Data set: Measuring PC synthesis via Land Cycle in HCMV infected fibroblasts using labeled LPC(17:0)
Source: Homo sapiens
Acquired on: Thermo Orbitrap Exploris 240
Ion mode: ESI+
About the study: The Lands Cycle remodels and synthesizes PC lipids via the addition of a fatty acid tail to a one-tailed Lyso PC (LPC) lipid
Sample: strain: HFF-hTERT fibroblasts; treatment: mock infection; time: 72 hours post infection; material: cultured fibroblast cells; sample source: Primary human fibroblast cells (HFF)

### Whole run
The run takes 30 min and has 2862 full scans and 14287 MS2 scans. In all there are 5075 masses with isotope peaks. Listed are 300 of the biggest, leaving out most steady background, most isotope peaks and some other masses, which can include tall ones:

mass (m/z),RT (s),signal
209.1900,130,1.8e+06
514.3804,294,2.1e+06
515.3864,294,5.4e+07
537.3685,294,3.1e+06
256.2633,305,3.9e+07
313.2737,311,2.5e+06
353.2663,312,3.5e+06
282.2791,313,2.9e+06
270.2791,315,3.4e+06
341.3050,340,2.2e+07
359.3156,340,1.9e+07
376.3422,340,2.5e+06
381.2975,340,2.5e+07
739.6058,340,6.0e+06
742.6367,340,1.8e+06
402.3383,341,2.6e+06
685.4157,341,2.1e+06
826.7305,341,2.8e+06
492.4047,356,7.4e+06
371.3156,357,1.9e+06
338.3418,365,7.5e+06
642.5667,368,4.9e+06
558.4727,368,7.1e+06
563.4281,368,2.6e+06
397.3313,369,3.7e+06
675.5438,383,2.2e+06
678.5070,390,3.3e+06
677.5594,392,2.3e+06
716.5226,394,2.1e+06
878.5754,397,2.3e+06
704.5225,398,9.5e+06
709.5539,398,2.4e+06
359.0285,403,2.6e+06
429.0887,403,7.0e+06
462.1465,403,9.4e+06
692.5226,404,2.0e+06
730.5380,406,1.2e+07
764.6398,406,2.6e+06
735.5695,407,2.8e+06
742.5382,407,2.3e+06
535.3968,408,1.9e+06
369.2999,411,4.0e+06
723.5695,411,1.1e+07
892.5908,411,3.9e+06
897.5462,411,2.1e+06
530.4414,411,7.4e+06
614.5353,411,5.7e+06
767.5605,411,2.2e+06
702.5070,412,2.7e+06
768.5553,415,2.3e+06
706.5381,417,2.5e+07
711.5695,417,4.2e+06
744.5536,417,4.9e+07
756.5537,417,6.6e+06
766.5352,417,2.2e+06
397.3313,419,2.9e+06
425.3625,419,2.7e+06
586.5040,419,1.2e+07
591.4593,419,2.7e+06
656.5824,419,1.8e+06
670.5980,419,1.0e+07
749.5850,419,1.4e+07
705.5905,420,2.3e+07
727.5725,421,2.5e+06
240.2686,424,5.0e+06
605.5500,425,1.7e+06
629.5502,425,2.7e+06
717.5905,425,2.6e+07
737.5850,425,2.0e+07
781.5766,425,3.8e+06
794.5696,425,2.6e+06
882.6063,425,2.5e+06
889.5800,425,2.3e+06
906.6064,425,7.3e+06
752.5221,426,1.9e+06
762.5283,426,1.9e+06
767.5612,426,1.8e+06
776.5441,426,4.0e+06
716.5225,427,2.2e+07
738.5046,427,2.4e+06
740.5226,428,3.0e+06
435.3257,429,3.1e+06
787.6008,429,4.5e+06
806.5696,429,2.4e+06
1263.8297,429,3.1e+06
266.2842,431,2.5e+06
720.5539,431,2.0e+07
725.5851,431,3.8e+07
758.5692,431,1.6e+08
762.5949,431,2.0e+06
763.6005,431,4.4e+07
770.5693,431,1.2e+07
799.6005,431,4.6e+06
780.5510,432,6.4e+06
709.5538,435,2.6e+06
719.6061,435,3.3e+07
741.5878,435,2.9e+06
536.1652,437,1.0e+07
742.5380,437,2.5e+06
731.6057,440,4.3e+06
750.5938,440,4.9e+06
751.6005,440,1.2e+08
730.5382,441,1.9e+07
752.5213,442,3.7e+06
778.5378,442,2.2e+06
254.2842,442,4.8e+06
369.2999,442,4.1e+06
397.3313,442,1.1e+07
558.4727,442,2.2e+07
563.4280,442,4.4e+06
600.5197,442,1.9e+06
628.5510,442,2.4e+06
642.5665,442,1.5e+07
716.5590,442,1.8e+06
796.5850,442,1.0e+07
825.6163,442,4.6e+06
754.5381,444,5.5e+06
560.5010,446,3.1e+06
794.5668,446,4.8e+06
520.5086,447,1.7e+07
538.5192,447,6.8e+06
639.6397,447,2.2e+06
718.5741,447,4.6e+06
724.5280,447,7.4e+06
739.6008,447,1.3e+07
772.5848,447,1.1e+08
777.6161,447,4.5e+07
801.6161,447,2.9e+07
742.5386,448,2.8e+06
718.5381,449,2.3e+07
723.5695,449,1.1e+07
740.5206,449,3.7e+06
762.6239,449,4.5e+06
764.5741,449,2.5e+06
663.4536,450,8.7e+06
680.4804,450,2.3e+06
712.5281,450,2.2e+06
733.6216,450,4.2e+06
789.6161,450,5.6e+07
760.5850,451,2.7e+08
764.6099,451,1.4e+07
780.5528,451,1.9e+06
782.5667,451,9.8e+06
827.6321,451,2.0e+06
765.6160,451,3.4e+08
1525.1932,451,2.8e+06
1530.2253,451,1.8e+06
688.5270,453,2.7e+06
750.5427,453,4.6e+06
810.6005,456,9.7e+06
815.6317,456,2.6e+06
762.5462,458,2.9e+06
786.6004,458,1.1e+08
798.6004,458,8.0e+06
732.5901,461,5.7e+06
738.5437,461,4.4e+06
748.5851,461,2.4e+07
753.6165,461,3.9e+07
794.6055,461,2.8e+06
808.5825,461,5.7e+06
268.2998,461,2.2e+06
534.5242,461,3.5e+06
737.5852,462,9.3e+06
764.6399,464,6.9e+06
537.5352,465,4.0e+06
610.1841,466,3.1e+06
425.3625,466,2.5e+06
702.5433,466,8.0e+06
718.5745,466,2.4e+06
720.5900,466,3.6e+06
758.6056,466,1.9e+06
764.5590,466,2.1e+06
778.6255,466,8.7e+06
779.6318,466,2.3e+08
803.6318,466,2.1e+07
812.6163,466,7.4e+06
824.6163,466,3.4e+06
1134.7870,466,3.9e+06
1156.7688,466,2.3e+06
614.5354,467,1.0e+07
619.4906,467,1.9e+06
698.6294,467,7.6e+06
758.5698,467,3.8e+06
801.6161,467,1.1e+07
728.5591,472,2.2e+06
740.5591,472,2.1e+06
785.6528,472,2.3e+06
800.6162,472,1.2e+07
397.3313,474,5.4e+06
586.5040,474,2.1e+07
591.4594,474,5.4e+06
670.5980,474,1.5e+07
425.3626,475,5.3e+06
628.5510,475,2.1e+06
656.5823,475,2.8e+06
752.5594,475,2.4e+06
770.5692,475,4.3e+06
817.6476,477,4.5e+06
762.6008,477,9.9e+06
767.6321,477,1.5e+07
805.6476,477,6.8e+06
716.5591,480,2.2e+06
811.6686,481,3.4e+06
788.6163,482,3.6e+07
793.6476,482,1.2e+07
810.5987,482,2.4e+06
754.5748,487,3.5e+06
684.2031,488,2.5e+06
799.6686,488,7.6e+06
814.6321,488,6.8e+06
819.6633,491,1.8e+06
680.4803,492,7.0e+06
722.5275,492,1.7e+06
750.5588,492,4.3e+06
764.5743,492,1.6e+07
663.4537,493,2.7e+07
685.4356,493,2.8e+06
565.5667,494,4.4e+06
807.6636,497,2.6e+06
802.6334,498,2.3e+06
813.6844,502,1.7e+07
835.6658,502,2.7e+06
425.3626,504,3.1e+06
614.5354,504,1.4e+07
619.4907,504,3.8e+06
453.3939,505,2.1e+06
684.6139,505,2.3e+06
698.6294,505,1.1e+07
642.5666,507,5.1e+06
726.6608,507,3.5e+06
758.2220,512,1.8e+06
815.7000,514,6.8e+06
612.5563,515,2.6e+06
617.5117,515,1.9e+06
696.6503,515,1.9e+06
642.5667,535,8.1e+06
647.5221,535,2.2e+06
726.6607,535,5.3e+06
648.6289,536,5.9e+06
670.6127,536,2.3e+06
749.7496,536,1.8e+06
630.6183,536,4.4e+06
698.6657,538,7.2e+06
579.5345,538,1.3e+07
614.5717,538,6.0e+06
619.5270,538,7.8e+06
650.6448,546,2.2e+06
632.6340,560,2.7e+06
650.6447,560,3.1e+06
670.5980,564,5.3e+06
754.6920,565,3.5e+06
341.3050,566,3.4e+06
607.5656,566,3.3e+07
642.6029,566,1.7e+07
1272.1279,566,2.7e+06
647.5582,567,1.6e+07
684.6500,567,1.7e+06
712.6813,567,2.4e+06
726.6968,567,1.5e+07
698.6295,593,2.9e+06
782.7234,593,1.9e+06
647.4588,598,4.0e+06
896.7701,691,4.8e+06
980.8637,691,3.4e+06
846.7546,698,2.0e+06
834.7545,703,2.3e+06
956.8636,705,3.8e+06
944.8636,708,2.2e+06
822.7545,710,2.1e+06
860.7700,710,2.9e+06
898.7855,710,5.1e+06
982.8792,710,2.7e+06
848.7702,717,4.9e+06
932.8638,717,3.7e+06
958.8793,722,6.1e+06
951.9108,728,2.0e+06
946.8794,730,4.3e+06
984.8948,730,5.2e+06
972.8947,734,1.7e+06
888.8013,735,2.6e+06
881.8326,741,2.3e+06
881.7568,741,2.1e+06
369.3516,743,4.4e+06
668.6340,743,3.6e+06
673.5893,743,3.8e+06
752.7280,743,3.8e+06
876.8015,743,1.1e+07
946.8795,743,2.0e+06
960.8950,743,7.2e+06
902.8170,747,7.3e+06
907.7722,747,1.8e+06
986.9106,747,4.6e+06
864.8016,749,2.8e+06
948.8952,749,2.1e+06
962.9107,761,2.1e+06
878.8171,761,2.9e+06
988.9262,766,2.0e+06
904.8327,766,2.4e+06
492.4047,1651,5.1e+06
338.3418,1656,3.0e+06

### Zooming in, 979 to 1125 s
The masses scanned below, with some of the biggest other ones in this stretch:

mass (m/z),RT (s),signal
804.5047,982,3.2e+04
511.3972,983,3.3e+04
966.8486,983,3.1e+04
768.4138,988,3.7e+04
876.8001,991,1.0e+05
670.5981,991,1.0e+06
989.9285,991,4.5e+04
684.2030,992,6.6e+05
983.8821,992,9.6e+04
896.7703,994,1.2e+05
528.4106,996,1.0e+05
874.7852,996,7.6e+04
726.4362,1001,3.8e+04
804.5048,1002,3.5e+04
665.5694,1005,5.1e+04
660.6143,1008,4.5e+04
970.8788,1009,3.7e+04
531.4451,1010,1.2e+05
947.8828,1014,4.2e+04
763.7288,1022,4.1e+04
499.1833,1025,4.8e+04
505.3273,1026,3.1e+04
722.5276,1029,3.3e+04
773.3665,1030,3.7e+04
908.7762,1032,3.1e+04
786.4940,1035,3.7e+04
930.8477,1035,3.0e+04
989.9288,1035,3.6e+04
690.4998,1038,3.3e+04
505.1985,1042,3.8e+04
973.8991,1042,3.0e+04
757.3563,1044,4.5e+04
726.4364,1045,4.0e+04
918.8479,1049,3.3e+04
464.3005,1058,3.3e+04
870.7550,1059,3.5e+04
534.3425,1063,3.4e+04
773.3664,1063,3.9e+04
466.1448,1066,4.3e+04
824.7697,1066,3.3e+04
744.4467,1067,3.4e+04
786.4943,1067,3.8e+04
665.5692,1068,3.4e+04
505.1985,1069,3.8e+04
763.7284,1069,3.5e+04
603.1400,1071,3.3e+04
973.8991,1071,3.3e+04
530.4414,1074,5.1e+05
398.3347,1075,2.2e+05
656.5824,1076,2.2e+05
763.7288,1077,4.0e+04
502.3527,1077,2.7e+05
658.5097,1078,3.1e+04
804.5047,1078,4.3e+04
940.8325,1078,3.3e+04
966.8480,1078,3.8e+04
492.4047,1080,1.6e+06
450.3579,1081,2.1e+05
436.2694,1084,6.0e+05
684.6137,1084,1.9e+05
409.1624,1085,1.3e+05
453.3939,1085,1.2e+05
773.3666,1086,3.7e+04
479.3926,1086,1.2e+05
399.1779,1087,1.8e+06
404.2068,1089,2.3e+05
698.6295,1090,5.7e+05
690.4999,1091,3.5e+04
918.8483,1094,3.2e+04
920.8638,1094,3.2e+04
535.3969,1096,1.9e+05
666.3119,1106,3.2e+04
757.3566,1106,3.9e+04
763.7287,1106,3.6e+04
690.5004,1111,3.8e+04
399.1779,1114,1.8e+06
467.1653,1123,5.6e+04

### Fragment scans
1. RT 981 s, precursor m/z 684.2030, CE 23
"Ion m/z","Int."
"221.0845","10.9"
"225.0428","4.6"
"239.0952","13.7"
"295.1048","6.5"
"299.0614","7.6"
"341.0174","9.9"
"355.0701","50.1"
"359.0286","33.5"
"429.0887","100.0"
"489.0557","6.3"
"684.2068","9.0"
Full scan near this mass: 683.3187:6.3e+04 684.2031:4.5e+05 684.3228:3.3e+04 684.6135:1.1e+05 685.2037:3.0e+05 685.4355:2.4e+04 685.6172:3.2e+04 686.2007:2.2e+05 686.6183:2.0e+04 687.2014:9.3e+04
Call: Likely siloxane background ion.

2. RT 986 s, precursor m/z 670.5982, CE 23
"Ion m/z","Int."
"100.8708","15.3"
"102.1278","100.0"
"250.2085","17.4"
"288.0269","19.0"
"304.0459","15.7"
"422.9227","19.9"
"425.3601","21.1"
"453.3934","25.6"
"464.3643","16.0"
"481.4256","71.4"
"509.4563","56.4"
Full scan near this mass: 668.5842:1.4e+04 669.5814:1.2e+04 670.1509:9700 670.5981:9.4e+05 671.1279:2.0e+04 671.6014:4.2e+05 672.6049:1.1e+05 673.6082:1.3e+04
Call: The ion is C40H80NO6+. Class: Glycerolipids.

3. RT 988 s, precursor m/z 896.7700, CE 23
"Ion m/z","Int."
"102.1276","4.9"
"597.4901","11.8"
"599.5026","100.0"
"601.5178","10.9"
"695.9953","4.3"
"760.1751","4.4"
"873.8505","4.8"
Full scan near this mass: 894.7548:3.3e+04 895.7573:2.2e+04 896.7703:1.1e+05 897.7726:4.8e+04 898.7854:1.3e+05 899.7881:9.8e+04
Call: [M+NH4]+ of TG 54:6, C57H98O6 (rule-based lipid annotation).

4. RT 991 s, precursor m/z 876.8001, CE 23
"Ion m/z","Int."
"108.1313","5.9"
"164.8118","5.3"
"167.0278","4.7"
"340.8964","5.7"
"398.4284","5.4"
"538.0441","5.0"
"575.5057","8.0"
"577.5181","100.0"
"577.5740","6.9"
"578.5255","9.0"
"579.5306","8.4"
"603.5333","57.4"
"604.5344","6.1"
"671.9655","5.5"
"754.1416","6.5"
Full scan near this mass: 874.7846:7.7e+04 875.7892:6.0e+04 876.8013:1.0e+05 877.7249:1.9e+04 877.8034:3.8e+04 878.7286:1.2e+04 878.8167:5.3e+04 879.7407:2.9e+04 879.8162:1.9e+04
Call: Level 3: TG 52:2 | C55H102O6 | [M+NH4]+.

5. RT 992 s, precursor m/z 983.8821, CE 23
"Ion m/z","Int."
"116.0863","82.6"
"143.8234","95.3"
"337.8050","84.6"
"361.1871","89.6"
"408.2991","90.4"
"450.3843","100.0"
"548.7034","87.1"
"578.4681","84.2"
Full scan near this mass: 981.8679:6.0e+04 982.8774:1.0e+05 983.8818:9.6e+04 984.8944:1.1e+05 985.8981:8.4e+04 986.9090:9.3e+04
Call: Ion formula probably C63H116NO6+. What was isolated is the M+1 isotope of that ion.

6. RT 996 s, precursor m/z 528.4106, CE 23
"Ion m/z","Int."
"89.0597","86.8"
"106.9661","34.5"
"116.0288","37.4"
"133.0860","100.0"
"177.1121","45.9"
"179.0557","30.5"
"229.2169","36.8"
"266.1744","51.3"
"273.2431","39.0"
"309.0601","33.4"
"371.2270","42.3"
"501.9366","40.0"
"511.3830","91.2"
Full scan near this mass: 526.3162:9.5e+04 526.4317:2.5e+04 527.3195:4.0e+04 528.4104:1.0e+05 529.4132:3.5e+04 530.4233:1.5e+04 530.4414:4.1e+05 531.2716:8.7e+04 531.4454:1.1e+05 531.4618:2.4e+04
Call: The ion is C26H58NO9+. Class: Organooxygen compounds.

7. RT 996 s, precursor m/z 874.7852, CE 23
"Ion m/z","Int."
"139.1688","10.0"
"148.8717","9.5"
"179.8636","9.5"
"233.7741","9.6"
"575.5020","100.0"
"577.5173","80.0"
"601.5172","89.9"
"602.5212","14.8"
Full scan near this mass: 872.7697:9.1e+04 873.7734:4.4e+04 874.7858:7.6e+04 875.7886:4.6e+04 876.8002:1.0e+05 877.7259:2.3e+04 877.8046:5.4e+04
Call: triacylglycerol; TG 52:3; C55H100O6; [M+NH4]+. Only the total of carbons and double bonds is known.

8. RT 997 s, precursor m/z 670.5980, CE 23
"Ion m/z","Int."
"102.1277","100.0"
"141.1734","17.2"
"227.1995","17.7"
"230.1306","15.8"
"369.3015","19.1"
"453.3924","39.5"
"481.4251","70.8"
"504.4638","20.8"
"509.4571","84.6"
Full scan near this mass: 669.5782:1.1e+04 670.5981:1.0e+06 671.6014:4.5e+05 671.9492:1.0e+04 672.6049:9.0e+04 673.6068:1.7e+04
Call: The ion is C40H80NO6+. Class: Glycerolipids.

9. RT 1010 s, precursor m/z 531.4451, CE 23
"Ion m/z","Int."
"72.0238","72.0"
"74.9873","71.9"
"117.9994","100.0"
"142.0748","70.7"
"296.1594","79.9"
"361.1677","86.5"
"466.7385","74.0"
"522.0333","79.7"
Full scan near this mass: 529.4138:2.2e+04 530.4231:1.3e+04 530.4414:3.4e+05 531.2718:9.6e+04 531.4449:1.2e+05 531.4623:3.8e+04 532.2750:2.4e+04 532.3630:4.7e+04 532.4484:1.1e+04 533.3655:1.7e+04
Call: Ion formula probably C30H60NO6+. What was isolated is the M+1 isotope of that ion. The spectrum may be mixed.

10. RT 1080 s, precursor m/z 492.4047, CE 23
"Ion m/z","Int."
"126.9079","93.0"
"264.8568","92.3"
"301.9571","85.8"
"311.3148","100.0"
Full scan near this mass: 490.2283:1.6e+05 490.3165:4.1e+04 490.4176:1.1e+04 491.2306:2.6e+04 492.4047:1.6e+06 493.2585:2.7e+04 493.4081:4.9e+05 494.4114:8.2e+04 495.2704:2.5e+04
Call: The ion is C30H54NO4+. A better scan would help confirm this. Much of the strong signal is not assigned to this ion.

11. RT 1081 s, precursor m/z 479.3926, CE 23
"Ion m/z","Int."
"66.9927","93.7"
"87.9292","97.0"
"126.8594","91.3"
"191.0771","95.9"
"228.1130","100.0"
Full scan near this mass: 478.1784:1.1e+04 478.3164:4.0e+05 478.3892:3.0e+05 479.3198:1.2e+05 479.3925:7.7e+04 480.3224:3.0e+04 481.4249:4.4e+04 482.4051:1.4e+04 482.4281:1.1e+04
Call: Ion formula probably C29H52NO4+. What was isolated is the M+1 isotope of that ion. The spectrum may be mixed.

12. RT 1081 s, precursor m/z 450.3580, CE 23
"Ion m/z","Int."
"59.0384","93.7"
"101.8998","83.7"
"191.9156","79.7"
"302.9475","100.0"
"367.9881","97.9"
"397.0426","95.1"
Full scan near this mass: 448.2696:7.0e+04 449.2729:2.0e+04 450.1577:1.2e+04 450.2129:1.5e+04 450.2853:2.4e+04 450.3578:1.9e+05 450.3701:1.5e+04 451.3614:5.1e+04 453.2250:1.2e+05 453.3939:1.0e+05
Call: Ion formula probably C27H48NO4+. A better scan would help confirm this. Much of the strong signal is not assigned to this ion.

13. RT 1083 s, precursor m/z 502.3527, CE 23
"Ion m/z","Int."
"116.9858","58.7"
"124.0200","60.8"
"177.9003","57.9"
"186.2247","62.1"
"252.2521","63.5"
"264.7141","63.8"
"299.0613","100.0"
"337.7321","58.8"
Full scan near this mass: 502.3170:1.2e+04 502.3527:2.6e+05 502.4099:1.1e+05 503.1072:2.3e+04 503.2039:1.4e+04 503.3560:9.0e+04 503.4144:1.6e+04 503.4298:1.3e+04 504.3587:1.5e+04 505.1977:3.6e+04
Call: Likely siloxane background ion. A better scan would help confirm this.

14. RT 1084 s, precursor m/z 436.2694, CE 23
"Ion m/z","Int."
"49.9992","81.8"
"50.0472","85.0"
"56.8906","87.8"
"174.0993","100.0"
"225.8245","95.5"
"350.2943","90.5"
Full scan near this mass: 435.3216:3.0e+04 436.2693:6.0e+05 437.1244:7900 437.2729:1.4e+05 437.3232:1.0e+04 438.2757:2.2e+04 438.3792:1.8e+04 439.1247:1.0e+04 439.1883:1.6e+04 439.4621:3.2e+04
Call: Ion formula probably C24H38NO6+. A better scan would help confirm this. Much of the strong signal is not assigned to this ion.

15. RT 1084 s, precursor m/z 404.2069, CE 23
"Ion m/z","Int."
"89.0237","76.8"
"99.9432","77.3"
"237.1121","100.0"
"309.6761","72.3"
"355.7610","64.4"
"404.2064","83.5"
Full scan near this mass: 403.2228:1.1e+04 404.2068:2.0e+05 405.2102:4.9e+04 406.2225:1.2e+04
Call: Ion formula probably C22H30NO6+.

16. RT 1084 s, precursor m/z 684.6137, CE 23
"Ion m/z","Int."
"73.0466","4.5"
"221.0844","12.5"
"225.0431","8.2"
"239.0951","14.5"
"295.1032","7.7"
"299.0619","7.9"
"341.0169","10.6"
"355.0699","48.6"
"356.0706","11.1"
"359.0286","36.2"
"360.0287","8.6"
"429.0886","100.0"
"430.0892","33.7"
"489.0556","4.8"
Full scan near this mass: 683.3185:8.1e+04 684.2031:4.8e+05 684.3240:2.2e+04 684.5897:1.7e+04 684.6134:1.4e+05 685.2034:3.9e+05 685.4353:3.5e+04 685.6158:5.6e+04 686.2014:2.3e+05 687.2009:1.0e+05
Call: Likely siloxane background ion. The spectrum may be mixed.

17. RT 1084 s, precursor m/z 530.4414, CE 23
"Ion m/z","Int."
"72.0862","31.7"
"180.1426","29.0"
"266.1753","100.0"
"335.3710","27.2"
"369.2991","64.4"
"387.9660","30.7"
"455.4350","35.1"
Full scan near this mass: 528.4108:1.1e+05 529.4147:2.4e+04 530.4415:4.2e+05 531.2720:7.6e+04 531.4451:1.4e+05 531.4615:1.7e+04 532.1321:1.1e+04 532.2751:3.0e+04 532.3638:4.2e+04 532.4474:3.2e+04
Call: Fragment formulas: 369.2991 C22H41O4+, 266.1753 C15H24NO3+. Ion formula probably C30H60NO6+.

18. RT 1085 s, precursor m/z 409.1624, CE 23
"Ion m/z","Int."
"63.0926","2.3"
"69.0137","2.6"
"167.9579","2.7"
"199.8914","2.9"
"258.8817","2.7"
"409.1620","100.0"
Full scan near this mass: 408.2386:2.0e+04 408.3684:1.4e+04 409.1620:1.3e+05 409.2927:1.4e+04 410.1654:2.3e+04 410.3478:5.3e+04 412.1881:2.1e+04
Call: Ion formula probably C22H26NaO6+. This ion alone may not settle the call.

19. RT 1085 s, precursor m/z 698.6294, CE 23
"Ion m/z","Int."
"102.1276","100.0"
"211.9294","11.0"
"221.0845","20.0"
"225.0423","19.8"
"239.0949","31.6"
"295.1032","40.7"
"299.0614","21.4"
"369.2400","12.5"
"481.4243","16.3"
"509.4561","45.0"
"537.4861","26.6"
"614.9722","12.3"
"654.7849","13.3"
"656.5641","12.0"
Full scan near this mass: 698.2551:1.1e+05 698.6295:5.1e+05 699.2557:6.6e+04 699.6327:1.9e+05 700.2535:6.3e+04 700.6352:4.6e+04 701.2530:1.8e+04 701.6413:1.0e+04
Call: The ion is C42H84NO6+.

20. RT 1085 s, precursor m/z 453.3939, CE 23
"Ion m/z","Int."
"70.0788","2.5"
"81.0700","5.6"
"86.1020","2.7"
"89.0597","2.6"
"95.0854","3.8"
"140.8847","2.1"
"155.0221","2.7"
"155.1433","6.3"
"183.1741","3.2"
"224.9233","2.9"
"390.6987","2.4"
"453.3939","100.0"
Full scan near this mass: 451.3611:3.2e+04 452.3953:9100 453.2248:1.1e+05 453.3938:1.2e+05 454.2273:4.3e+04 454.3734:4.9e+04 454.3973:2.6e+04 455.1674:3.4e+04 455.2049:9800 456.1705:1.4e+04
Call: Likely formula C28H54O5 ([M+H-H2O]+, ion C28H53O4+). Class: Glycerolipids.
Structure candidates for C28H52O4 [M+H]+, most likely first: decanoyl (Z)-octadec-9-eneperoxoate, CCCCCCCCC=CCCCCCCCC(=O)OOC(=O)CCCCCCCCC, p=16%; not listed, p=84%

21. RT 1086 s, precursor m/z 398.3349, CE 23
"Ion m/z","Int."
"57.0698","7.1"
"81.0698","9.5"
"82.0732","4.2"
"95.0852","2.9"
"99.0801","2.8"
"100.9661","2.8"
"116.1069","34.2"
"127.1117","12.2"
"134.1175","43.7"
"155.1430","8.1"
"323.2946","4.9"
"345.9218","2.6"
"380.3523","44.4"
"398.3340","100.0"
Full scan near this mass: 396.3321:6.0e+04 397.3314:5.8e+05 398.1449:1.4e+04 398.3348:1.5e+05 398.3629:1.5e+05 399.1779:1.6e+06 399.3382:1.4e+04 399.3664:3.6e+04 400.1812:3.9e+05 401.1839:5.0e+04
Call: The ion is C24H45O4+. What was isolated is the M+1 isotope of that ion. The spectrum may be mixed.

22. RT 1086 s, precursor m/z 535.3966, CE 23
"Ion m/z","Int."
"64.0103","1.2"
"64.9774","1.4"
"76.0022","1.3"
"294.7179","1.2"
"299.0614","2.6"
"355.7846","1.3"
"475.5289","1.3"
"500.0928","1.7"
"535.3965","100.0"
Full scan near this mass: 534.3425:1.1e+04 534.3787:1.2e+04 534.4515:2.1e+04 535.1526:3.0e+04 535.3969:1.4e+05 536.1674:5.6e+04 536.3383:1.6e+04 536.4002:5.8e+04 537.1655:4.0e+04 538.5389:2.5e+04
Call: Ion formula probably C30H56NaO6+. This ion alone may not settle the call.

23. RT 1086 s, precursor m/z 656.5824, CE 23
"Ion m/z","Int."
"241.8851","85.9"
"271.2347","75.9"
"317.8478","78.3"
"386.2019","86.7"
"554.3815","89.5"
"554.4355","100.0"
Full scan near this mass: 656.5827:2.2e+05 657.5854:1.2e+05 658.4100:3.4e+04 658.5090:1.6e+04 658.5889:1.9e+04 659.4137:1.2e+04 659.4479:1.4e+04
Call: Ion formula probably C39H78NO6+. A better scan would help confirm this. Much of the strong signal is not assigned to this ion.

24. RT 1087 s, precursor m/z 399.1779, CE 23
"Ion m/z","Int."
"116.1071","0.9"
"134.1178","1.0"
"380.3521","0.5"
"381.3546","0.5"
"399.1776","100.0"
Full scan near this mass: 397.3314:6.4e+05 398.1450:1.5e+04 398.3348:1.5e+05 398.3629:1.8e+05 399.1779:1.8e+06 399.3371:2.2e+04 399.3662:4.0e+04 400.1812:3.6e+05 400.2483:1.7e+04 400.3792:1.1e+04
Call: Ion formula probably C21H28NaO6+. This ion alone may not settle the call.

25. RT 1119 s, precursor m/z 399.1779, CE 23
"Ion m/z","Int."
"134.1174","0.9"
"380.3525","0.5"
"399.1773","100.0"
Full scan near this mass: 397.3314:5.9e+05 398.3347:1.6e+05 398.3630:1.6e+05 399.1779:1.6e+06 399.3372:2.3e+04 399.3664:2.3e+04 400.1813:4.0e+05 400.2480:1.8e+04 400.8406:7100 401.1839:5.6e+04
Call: Ion formula probably C21H28NaO6+. This ion alone may not settle the call.

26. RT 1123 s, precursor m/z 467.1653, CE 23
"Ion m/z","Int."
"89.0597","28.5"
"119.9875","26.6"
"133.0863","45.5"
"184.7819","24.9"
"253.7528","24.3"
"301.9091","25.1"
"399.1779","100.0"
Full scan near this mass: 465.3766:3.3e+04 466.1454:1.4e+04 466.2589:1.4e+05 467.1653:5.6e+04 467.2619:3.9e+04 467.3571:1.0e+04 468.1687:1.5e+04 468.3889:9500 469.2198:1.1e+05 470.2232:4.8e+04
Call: No confident match or formula.

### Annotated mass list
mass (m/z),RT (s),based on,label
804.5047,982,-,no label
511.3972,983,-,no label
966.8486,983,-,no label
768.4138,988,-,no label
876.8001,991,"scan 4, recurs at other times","TG 52:2, C55H102O6 [M+NH4]+ (perhaps background, or a peak's tail)"
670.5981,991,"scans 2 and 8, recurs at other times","C40H80NO6+ (perhaps background, or a peak's tail)"
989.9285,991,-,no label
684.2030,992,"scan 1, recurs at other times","probably a siloxane background ion (perhaps background, or a peak's tail)"
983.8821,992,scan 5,perhaps an isotope peak of C63H116NO6+
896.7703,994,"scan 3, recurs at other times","TG 54:6, C57H98O6 [M+NH4]+ (perhaps background, or a peak's tail)"
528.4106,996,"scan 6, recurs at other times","C26H58NO9+ (perhaps background, or a peak's tail)"
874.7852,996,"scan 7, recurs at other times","TG 52:3, C55H100O6 [M+NH4]+ (perhaps background, or a peak's tail)"
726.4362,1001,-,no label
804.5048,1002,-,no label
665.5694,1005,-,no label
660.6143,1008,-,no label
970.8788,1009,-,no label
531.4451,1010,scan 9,perhaps an isotope peak of C30H60NO6+
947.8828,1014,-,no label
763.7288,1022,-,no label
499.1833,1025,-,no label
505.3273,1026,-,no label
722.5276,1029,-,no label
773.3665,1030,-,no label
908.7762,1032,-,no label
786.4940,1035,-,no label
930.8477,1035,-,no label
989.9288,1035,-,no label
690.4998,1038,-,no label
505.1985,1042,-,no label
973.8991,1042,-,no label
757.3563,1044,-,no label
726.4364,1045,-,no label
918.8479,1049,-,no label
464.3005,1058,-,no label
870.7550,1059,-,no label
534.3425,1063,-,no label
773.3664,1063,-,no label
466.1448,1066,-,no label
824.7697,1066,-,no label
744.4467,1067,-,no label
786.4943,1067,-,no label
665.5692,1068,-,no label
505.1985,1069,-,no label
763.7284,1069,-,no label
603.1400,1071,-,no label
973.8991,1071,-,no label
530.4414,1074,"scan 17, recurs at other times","tentatively C30H60NO6+ (perhaps background, or a peak's tail)"
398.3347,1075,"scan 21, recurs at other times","perhaps an isotope peak of C24H45O4+ (perhaps background, or a peak's tail)"
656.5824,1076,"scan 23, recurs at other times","tentatively C39H78NO6+ (the spectrum may be mixed) (perhaps background, or a peak's tail)"
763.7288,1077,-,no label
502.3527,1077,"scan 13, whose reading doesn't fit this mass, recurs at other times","no label (perhaps background, or a peak's tail)"
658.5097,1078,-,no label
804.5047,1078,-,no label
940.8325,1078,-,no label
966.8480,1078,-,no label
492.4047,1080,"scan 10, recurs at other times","probably C30H54NO4+ (the spectrum may be mixed) (perhaps background, or a peak's tail)"
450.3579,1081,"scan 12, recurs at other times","tentatively C27H48NO4+ (the spectrum may be mixed) (perhaps background, or a peak's tail)"
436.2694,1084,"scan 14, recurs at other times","tentatively C24H38NO6+ (the spectrum may be mixed) (perhaps background, or a peak's tail)"
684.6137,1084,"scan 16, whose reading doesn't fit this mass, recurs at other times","no label (perhaps background, or a peak's tail)"
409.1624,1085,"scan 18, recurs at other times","tentatively C22H26NaO6+ (perhaps background, or a peak's tail)"
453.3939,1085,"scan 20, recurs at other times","probably C28H54O5 [M+H-H2O]+ (perhaps background, or a peak's tail)"
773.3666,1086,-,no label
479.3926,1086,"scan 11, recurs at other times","perhaps an isotope peak of C29H52NO4+ (perhaps background, or a peak's tail)"
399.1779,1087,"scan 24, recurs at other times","tentatively C21H28NaO6+ (perhaps background, or a peak's tail)"
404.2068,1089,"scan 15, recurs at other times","tentatively C22H30NO6+ (perhaps background, or a peak's tail)"
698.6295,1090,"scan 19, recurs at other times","probably C42H84NO6+ (perhaps background, or a peak's tail)"
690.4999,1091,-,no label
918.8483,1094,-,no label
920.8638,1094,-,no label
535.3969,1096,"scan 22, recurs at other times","tentatively C30H56NaO6+ (perhaps background, or a peak's tail)"
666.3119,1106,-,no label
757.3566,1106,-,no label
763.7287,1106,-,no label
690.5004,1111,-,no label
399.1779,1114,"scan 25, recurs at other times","tentatively C21H28NaO6+ (perhaps background, or a peak's tail)"
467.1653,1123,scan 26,no label